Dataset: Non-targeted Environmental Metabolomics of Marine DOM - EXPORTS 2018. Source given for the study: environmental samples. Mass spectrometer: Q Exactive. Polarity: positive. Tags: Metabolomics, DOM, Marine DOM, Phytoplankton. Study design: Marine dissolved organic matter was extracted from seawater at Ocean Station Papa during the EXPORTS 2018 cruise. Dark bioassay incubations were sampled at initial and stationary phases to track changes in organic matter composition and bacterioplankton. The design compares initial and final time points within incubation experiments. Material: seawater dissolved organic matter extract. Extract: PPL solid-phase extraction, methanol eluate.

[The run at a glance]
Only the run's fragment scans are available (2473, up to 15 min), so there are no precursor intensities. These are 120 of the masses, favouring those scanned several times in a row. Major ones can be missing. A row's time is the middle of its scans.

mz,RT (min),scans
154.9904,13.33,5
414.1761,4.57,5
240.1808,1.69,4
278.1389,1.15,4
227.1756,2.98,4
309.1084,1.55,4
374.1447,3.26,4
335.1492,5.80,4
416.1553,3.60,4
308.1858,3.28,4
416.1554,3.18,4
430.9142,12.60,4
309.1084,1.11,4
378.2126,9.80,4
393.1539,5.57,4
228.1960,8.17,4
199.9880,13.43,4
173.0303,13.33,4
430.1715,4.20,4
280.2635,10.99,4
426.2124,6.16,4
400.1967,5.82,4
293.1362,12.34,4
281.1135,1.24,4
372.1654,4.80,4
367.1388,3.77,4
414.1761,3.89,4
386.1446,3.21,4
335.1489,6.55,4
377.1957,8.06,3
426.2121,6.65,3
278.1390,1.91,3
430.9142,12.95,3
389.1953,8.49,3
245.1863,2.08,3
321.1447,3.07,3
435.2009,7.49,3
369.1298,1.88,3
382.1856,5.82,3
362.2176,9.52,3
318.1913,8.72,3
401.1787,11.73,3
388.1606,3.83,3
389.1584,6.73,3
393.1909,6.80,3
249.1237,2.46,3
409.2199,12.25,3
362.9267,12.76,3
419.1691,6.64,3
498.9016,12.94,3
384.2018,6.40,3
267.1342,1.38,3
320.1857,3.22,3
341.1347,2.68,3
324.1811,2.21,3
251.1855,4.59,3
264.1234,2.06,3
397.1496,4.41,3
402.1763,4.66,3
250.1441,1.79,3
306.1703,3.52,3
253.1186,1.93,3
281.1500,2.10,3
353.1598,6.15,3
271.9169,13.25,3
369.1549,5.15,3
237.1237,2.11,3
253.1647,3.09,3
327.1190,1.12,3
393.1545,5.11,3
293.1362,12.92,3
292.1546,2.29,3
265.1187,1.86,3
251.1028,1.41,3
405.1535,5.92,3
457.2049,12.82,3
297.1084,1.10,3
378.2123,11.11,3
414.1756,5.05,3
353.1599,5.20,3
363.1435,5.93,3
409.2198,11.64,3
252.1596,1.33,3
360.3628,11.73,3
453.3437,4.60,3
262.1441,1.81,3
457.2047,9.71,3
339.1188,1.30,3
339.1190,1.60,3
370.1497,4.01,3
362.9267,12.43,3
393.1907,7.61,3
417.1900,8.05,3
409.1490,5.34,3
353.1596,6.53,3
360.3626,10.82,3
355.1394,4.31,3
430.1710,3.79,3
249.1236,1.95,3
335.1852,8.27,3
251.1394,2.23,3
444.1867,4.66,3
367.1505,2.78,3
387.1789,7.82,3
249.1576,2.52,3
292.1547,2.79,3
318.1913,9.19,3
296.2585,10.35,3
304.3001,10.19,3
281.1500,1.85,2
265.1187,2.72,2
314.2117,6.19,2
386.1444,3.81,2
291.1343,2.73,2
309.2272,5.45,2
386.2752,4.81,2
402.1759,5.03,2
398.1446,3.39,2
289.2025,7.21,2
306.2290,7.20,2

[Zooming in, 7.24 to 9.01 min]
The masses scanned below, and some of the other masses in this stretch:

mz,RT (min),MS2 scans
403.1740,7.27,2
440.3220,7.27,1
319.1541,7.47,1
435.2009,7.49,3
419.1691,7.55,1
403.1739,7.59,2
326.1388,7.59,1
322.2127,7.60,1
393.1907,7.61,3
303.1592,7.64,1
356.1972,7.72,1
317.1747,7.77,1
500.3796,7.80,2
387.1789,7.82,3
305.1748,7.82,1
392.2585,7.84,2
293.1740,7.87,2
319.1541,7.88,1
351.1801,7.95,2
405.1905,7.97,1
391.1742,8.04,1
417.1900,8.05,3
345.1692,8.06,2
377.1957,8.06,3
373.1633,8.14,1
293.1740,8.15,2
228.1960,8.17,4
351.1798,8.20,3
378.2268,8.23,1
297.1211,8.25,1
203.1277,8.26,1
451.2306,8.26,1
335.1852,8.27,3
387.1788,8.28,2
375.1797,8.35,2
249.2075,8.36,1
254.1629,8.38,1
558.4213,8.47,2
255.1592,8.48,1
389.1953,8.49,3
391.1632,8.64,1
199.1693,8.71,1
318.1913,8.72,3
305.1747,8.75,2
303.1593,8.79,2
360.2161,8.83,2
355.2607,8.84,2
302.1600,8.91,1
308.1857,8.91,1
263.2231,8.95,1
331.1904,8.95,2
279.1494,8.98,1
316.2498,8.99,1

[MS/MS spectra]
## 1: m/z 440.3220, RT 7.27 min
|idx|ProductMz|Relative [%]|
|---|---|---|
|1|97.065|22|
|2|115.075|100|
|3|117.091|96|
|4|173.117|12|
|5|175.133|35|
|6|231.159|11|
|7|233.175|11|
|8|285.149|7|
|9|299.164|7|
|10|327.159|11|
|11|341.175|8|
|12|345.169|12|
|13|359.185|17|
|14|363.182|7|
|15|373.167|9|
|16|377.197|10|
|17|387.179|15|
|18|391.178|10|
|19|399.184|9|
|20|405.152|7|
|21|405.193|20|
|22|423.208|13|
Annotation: C21H46NO8+; most likely C21H42O8 as [M+NH4]+. No structure assigned. A better scan would help confirm this. (p = 0.90).
Annotated peaks: 97.065 C6H9O+; 115.075 C6H11O2+; 117.091 C6H13O2+; 173.117 C9H17O3+; 175.133 C9H19O3+; 231.159 C12H23O4+; 233.175 C12H25O4+

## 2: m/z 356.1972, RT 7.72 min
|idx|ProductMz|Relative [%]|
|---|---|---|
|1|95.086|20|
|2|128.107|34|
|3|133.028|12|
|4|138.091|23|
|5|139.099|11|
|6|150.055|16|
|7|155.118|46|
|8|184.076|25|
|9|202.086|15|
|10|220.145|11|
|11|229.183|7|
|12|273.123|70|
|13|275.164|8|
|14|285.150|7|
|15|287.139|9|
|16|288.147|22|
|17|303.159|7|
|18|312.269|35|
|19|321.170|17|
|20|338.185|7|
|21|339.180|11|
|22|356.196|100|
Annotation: Low-mass fragments fit 155.118 C8H15N2O+, 138.091 C8H12NO+, 128.107 C7H14NO+, 95.086 C7H11+.

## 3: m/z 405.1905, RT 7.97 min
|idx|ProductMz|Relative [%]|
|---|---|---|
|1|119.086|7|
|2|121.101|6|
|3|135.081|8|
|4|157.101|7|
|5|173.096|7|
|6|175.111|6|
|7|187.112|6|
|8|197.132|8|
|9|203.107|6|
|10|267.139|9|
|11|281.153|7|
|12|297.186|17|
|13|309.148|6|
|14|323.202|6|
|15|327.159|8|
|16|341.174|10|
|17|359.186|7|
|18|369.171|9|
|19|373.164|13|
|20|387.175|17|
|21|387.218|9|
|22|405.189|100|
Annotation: C22H29O7+; most likely C22H28O7 as [M+H]+. No structure assigned. (p = 0.72).
Annotated peaks: 119.086 C9H11+; 121.101 C9H13+; 135.081 C9H11O+; 157.101 C12H13+; 173.096 C12H13O+; 175.111 C12H15O+; 187.112 C13H15O+; 197.132 C15H17+; 203.107 C13H15O2+; 267.139 C18H19O2+; 281.153 C19H21O2+; 297.186 C20H25O2+; 309.148 C20H21O3+; 327.159 C20H23O4+ loss of C2H6O3; 359.186 C21H27O5+ loss of CH2O2; 369.171 C22H25O5+ loss of 2 H2O; 405.189 C22H29O7+ precursor

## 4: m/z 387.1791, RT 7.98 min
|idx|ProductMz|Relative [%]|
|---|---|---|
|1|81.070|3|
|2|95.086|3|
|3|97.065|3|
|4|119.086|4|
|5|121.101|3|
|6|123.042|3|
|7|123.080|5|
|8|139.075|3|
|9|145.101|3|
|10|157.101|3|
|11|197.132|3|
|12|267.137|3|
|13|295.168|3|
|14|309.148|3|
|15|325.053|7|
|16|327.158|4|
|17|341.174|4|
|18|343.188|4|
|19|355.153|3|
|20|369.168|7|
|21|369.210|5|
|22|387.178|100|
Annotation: Tentative composition C20H28NaO6+. A better scan would help confirm this. (p = 0.70).
Annotated peaks: 81.070 C6H9+; 95.086 C7H11+; 97.065 C6H9O+; 119.086 C9H11+; 121.101 C9H13+; 123.042 C5H8NaO2+; 139.075 C8H11O2+; 145.101 C11H13+; 157.101 C12H13+; 197.132 C15H17+; 267.137 C18H19O2+; 295.168 C20H23O2+; 309.148 C20H21O3+; 327.158 C20H23O4+; 343.188 C19H28NaO4+ loss of CO2; 369.168 C20H26NaO5+ loss of H2O; 387.178 C20H28NaO6+ precursor

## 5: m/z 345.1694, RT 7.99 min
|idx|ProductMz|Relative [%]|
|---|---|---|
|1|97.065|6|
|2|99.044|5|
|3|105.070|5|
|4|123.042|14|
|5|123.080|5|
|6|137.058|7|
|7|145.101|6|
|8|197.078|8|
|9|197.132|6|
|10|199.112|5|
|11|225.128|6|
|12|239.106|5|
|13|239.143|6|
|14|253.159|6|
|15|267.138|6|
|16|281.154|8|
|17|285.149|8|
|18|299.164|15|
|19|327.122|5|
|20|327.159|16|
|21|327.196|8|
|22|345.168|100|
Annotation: Mass differences fit H2O to 327.159, CH2O2 to 299.164, C2H4O2 to 285.149, CH2O2 + H2O to 281.154. Low-mass fragments fit 145.101 C11H13+, 105.070 C8H9+, 99.044 C5H7O2+, 97.065 C6H9O+.

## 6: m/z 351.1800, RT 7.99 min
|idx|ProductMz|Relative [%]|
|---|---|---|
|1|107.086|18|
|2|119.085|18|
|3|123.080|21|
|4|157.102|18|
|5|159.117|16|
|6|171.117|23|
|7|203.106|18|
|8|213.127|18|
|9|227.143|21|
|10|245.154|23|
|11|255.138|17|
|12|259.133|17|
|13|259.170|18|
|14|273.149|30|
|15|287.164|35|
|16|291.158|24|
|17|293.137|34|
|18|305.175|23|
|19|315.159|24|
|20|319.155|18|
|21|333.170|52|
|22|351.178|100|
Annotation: Mass differences fit H2O to 333.170, 2 H2O to 315.159, C2H4O2 to 291.158, CH2O2 + H2O to 287.164. Low-mass fragments fit 171.117 C13H15+, 159.117 C12H15+, 157.102 C12H13+, 119.085 C9H11+, 107.086 C8H11+.

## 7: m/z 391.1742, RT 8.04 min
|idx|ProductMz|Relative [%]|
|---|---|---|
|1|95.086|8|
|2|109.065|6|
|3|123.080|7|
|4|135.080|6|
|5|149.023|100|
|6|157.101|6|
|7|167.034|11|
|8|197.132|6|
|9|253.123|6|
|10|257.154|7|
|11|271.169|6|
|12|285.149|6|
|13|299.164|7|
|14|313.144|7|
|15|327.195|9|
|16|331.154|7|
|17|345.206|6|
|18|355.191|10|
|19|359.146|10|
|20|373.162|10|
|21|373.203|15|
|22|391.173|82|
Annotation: Candidate ion formulas, none certain: C21H27O7+ 0.50. Low-mass fragments fit 157.101 C12H13+, 135.080 C9H11O+, 109.065 C7H9O+, 95.086 C7H11+.

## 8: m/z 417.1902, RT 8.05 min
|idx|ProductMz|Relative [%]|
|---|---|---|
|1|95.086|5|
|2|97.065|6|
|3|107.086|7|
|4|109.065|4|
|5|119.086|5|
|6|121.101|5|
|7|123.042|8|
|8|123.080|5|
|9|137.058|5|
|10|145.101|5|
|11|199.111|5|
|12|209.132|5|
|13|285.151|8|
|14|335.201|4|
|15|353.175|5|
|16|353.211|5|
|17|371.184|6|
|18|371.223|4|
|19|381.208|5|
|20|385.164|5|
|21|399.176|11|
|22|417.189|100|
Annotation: Tentative composition C23H29O7+. A better scan would help confirm this. (p = 0.79).
Annotated peaks: 95.086 C7H11+; 97.065 C6H9O+; 107.086 C8H11+; 109.065 C7H9O+; 119.086 C9H11+; 121.101 C9H13+; 145.101 C11H13+; 199.111 C14H15O+; 209.132 C16H17+; 353.175 C22H25O4+ loss of CH2O2 + H2O; 385.164 C22H25O6+ loss of CH4O; 417.189 C23H29O7+ precursor

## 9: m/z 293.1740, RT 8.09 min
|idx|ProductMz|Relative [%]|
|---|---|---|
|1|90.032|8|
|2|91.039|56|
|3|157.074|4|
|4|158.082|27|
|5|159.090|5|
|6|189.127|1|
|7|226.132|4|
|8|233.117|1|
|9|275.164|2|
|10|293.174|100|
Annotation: Tentative composition C17H25O4+. A better scan would help confirm this. (p = 0.87).
Annotated peaks: 91.039 C3H7O3+; 293.174 C17H25O4+ precursor

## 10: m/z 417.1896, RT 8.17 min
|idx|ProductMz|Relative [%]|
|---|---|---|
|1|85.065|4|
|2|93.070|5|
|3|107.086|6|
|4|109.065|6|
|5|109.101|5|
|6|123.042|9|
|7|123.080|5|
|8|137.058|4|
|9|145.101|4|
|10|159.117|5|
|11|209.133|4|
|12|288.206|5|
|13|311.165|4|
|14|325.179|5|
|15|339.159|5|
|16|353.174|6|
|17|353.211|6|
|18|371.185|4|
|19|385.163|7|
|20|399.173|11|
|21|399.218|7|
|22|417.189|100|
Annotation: Tentative composition C23H29O7+. A better scan would help confirm this. (p = 0.74).
Annotated peaks: 85.065 C5H9O+; 93.070 C7H9+; 107.086 C8H11+; 109.065 C7H9O+; 109.101 C8H13+; 145.101 C11H13+; 159.117 C12H15+; 209.133 C16H17+; 311.165 C20H23O3+; 325.179 C21H25O3+ loss of C2H4O4; 339.159 C21H23O4+ loss of C2H6O3; 353.174 C22H25O4+ loss of CH2O2 + H2O; 371.185 C22H27O5+ loss of CH2O2; 417.189 C23H29O7+ precursor

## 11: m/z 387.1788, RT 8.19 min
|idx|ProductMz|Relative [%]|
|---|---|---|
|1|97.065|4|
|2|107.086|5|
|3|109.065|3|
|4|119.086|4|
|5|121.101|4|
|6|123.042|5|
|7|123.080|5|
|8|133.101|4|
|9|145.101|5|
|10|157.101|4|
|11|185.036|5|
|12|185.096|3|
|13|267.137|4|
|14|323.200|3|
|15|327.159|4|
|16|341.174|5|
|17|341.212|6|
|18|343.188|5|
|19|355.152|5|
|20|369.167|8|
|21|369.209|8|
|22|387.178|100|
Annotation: C20H28NaO6+; most likely C20H28O6 as [M+Na]+. No structure assigned. A better scan would help confirm this. (p = 0.81).
Annotated peaks: 97.065 C6H9O+; 107.086 C8H11+; 109.065 C7H9O+; 119.086 C9H11+; 121.101 C9H13+; 123.042 C5H8NaO2+; 133.101 C10H13+; 145.101 C11H13+; 157.101 C12H13+; 185.096 C13H13O+; 327.159 C20H23O4+; 343.188 C19H28NaO4+ loss of CO2; 355.152 C19H24NaO5+ loss of CH4O; 369.167 C20H26NaO5+ loss of H2O; 387.178 C20H28NaO6+ precursor

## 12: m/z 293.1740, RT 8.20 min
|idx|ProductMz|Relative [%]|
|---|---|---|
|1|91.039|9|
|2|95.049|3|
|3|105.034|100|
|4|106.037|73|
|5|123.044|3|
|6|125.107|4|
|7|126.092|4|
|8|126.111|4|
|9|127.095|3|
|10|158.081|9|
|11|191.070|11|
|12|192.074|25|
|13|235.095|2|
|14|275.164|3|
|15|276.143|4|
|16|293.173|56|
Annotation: Tentative composition C17H25O4+. A better scan would help confirm this. (p = 0.61).
Annotated peaks: 91.039 C3H7O3+; 105.034 C7H5O+; 191.070 C11H11O3+; 293.173 C17H25O4+ precursor

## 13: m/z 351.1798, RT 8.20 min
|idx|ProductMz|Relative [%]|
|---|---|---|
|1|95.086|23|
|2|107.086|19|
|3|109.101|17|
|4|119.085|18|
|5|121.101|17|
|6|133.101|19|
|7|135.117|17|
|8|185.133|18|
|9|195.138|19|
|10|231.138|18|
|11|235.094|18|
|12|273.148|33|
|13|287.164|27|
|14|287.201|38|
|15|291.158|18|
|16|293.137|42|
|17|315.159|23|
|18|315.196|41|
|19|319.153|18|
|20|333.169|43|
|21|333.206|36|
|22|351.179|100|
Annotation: C19H27O6+; most likely C19H26O6 as [M+H]+. No structure assigned. (p = 0.83).
Annotated peaks: 95.086 C7H11+; 107.086 C8H11+; 109.101 C8H13+; 119.085 C9H11+; 121.101 C9H13+; 133.101 C10H13+; 135.117 C10H15+; 185.133 C14H17+; 195.138 C12H19O2+; 231.138 C15H19O2+; 273.148 C17H21O3+ loss of C2H6O3; 287.164 C18H23O3+ loss of CH2O2 + H2O; 315.159 C19H23O4+ loss of 2 H2O; 319.153 C18H23O5+ loss of CH4O; 333.169 C19H25O5+ loss of H2O; 351.179 C19H27O6+ precursor

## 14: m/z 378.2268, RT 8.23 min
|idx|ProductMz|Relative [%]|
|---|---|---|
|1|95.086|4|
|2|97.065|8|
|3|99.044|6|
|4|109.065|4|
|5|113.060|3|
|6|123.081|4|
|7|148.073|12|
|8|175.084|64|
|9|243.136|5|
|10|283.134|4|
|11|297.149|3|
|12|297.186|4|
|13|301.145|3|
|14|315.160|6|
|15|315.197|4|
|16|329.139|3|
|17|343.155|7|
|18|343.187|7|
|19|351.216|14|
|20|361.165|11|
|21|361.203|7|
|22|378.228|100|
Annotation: The ion is C21H32NO5+. A better scan would help confirm this. (p = 0.94).
Annotated peaks: 95.086 C7H11+; 97.065 C6H9O+; 99.044 C5H7O2+; 109.065 C7H9O+; 113.060 C6H9O2+; 283.134 C18H19O3+; 297.149 C19H21O3+; 297.186 C20H25O2+; 301.145 C18H21O4+; 315.160 C19H23O4+; 351.216 C20H31O5+ loss of HCN; 378.228 C21H32NO5+ precursor

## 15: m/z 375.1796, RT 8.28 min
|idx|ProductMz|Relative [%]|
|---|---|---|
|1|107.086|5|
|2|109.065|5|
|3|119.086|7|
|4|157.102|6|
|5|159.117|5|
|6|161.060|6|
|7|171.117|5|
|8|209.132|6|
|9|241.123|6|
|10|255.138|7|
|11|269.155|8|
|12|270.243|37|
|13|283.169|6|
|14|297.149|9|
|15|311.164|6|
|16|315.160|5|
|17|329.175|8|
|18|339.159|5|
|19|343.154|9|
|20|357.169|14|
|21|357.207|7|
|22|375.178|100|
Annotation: The ion is C21H27O6+. A better scan would help confirm this. (p = 0.97).
Annotated peaks: 107.086 C8H11+; 109.065 C7H9O+; 119.086 C9H11+; 157.102 C12H13+; 159.117 C12H15+; 161.060 C10H9O2+; 171.117 C13H15+; 209.132 C16H17+; 241.123 C16H17O2+; 255.138 C17H19O2+; 269.155 C18H21O2+; 283.169 C19H23O2+ loss of C2H4O4; 297.149 C19H21O3+ loss of C2H6O3; 311.164 C20H23O3+ loss of CH2O2 + H2O; 315.160 C19H23O4+ loss of C2H4O2; 329.175 C20H25O4+ loss of CH2O2; 339.159 C21H23O4+ loss of 2 H2O; 343.154 C20H23O5+ loss of CH4O; 375.178 C21H27O6+ precursor

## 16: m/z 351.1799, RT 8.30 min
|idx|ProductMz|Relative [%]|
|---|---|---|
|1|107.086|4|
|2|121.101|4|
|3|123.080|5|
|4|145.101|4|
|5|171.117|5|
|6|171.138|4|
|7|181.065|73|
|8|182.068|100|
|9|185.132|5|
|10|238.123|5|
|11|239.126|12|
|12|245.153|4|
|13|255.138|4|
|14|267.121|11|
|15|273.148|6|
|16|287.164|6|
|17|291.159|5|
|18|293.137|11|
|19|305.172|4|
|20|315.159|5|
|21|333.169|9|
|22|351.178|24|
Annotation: Tentative composition C19H27O6+. This spectrum alone may not be enough to confirm it.

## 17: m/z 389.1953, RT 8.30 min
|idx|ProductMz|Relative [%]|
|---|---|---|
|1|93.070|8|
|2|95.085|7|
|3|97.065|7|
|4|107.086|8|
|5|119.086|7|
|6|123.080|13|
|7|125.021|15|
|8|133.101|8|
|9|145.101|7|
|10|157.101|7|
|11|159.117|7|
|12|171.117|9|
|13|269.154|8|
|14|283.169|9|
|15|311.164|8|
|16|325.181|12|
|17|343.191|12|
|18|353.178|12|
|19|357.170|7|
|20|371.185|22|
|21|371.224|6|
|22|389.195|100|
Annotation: The ion is C22H29O6+. A better scan would help confirm this. (p = 0.96).
Annotated peaks: 93.070 C7H9+; 95.085 C7H11+; 97.065 C6H9O+; 107.086 C8H11+; 119.086 C9H11+; 133.101 C10H13+; 145.101 C11H13+; 157.101 C12H13+; 159.117 C12H15+; 171.117 C13H15+; 269.154 C18H21O2+; 283.169 C19H23O2+; 311.164 C20H23O3+ loss of C2H6O3; 325.181 C21H25O3+ loss of CH2O2 + H2O; 343.191 C21H27O4+ loss of CH2O2; 357.170 C21H25O5+ loss of CH4O; 371.185 C22H27O5+ loss of H2O; 389.195 C22H29O6+ precursor

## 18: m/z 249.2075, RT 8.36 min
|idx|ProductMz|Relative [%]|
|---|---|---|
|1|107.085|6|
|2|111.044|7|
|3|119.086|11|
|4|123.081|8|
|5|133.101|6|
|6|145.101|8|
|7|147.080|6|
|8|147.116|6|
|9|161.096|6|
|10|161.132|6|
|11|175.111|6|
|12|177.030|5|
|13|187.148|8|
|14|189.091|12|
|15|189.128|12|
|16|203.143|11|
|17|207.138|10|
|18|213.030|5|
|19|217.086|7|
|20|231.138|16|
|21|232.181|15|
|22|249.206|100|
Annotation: Mass differences fit NH3 to 232.181.

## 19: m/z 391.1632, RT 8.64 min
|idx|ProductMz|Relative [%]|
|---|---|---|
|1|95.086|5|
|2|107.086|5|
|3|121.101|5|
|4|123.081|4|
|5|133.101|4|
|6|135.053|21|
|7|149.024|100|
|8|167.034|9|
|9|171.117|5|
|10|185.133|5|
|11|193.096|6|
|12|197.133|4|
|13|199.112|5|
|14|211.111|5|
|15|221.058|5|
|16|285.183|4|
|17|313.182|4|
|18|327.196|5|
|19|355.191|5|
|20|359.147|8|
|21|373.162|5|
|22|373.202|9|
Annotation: Low-mass fragments fit 171.117 C13H15+, 95.086 C7H11+.

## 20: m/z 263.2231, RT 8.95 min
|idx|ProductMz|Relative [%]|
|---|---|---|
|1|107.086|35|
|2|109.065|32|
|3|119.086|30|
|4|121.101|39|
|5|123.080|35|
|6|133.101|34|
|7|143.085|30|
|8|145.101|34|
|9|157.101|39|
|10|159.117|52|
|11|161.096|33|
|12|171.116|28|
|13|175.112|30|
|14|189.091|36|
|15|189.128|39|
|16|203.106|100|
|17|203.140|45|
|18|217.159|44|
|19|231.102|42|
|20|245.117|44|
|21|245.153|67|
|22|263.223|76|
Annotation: No annotation.

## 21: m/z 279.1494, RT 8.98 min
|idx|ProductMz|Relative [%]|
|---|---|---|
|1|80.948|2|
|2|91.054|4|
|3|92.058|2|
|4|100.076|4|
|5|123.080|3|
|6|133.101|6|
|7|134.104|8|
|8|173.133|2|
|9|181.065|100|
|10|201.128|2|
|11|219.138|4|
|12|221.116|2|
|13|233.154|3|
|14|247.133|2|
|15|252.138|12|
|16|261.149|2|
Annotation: Tentative composition C18H19N2O+. (p = 0.70).
Annotated peaks: 91.054 C7H7+; 133.101 C10H13+; 181.065 C13H9O+ loss of C5H10N2; 252.138 C17H18NO+ loss of HCN

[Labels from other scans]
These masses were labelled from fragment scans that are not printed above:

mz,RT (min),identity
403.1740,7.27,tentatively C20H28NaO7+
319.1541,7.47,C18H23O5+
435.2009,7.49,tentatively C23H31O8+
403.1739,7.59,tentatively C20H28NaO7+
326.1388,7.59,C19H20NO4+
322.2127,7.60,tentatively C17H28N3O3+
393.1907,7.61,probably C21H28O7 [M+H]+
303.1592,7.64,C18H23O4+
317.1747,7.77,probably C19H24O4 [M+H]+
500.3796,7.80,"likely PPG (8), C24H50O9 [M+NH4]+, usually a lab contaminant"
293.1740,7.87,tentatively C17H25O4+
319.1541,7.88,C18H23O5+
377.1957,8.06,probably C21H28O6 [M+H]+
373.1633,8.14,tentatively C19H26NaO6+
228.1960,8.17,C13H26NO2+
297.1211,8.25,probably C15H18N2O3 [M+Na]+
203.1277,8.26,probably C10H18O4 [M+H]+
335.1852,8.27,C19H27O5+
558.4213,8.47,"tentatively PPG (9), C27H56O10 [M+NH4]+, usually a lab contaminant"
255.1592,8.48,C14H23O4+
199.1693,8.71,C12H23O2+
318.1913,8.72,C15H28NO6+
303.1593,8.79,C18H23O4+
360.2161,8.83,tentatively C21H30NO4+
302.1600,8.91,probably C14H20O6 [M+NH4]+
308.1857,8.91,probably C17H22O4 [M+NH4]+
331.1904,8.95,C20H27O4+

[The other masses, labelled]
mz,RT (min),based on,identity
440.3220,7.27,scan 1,probably C21H42O8 [M+NH4]+
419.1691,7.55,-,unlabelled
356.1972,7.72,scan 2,unlabelled
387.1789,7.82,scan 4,tentatively C20H28NaO6+
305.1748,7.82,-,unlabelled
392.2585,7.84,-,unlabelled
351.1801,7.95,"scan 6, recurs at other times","unlabelled (perhaps background, or a peak's tail)"
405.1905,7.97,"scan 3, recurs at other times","probably C22H28O7 [M+H]+ (perhaps background, or a peak's tail)"
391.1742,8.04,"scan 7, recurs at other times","unlabelled (perhaps background, or a peak's tail)"
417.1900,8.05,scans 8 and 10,tentatively C23H29O7+
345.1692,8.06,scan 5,unlabelled
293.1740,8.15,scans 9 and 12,tentatively C17H25O4+
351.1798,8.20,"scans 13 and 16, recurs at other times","probably C19H26O6 [M+H]+ (perhaps background, or a peak's tail)"
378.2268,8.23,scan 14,probably C21H32NO5+
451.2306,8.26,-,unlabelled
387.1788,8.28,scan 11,probably C20H28O6 [M+Na]+
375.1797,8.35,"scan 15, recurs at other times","probably C21H27O6+ (perhaps background, or a peak's tail)"
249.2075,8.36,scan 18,unlabelled
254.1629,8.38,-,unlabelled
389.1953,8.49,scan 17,probably C22H29O6+
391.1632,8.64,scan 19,unlabelled
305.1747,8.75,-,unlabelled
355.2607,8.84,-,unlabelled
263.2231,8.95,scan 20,unlabelled
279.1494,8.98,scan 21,tentatively C18H19N2O+
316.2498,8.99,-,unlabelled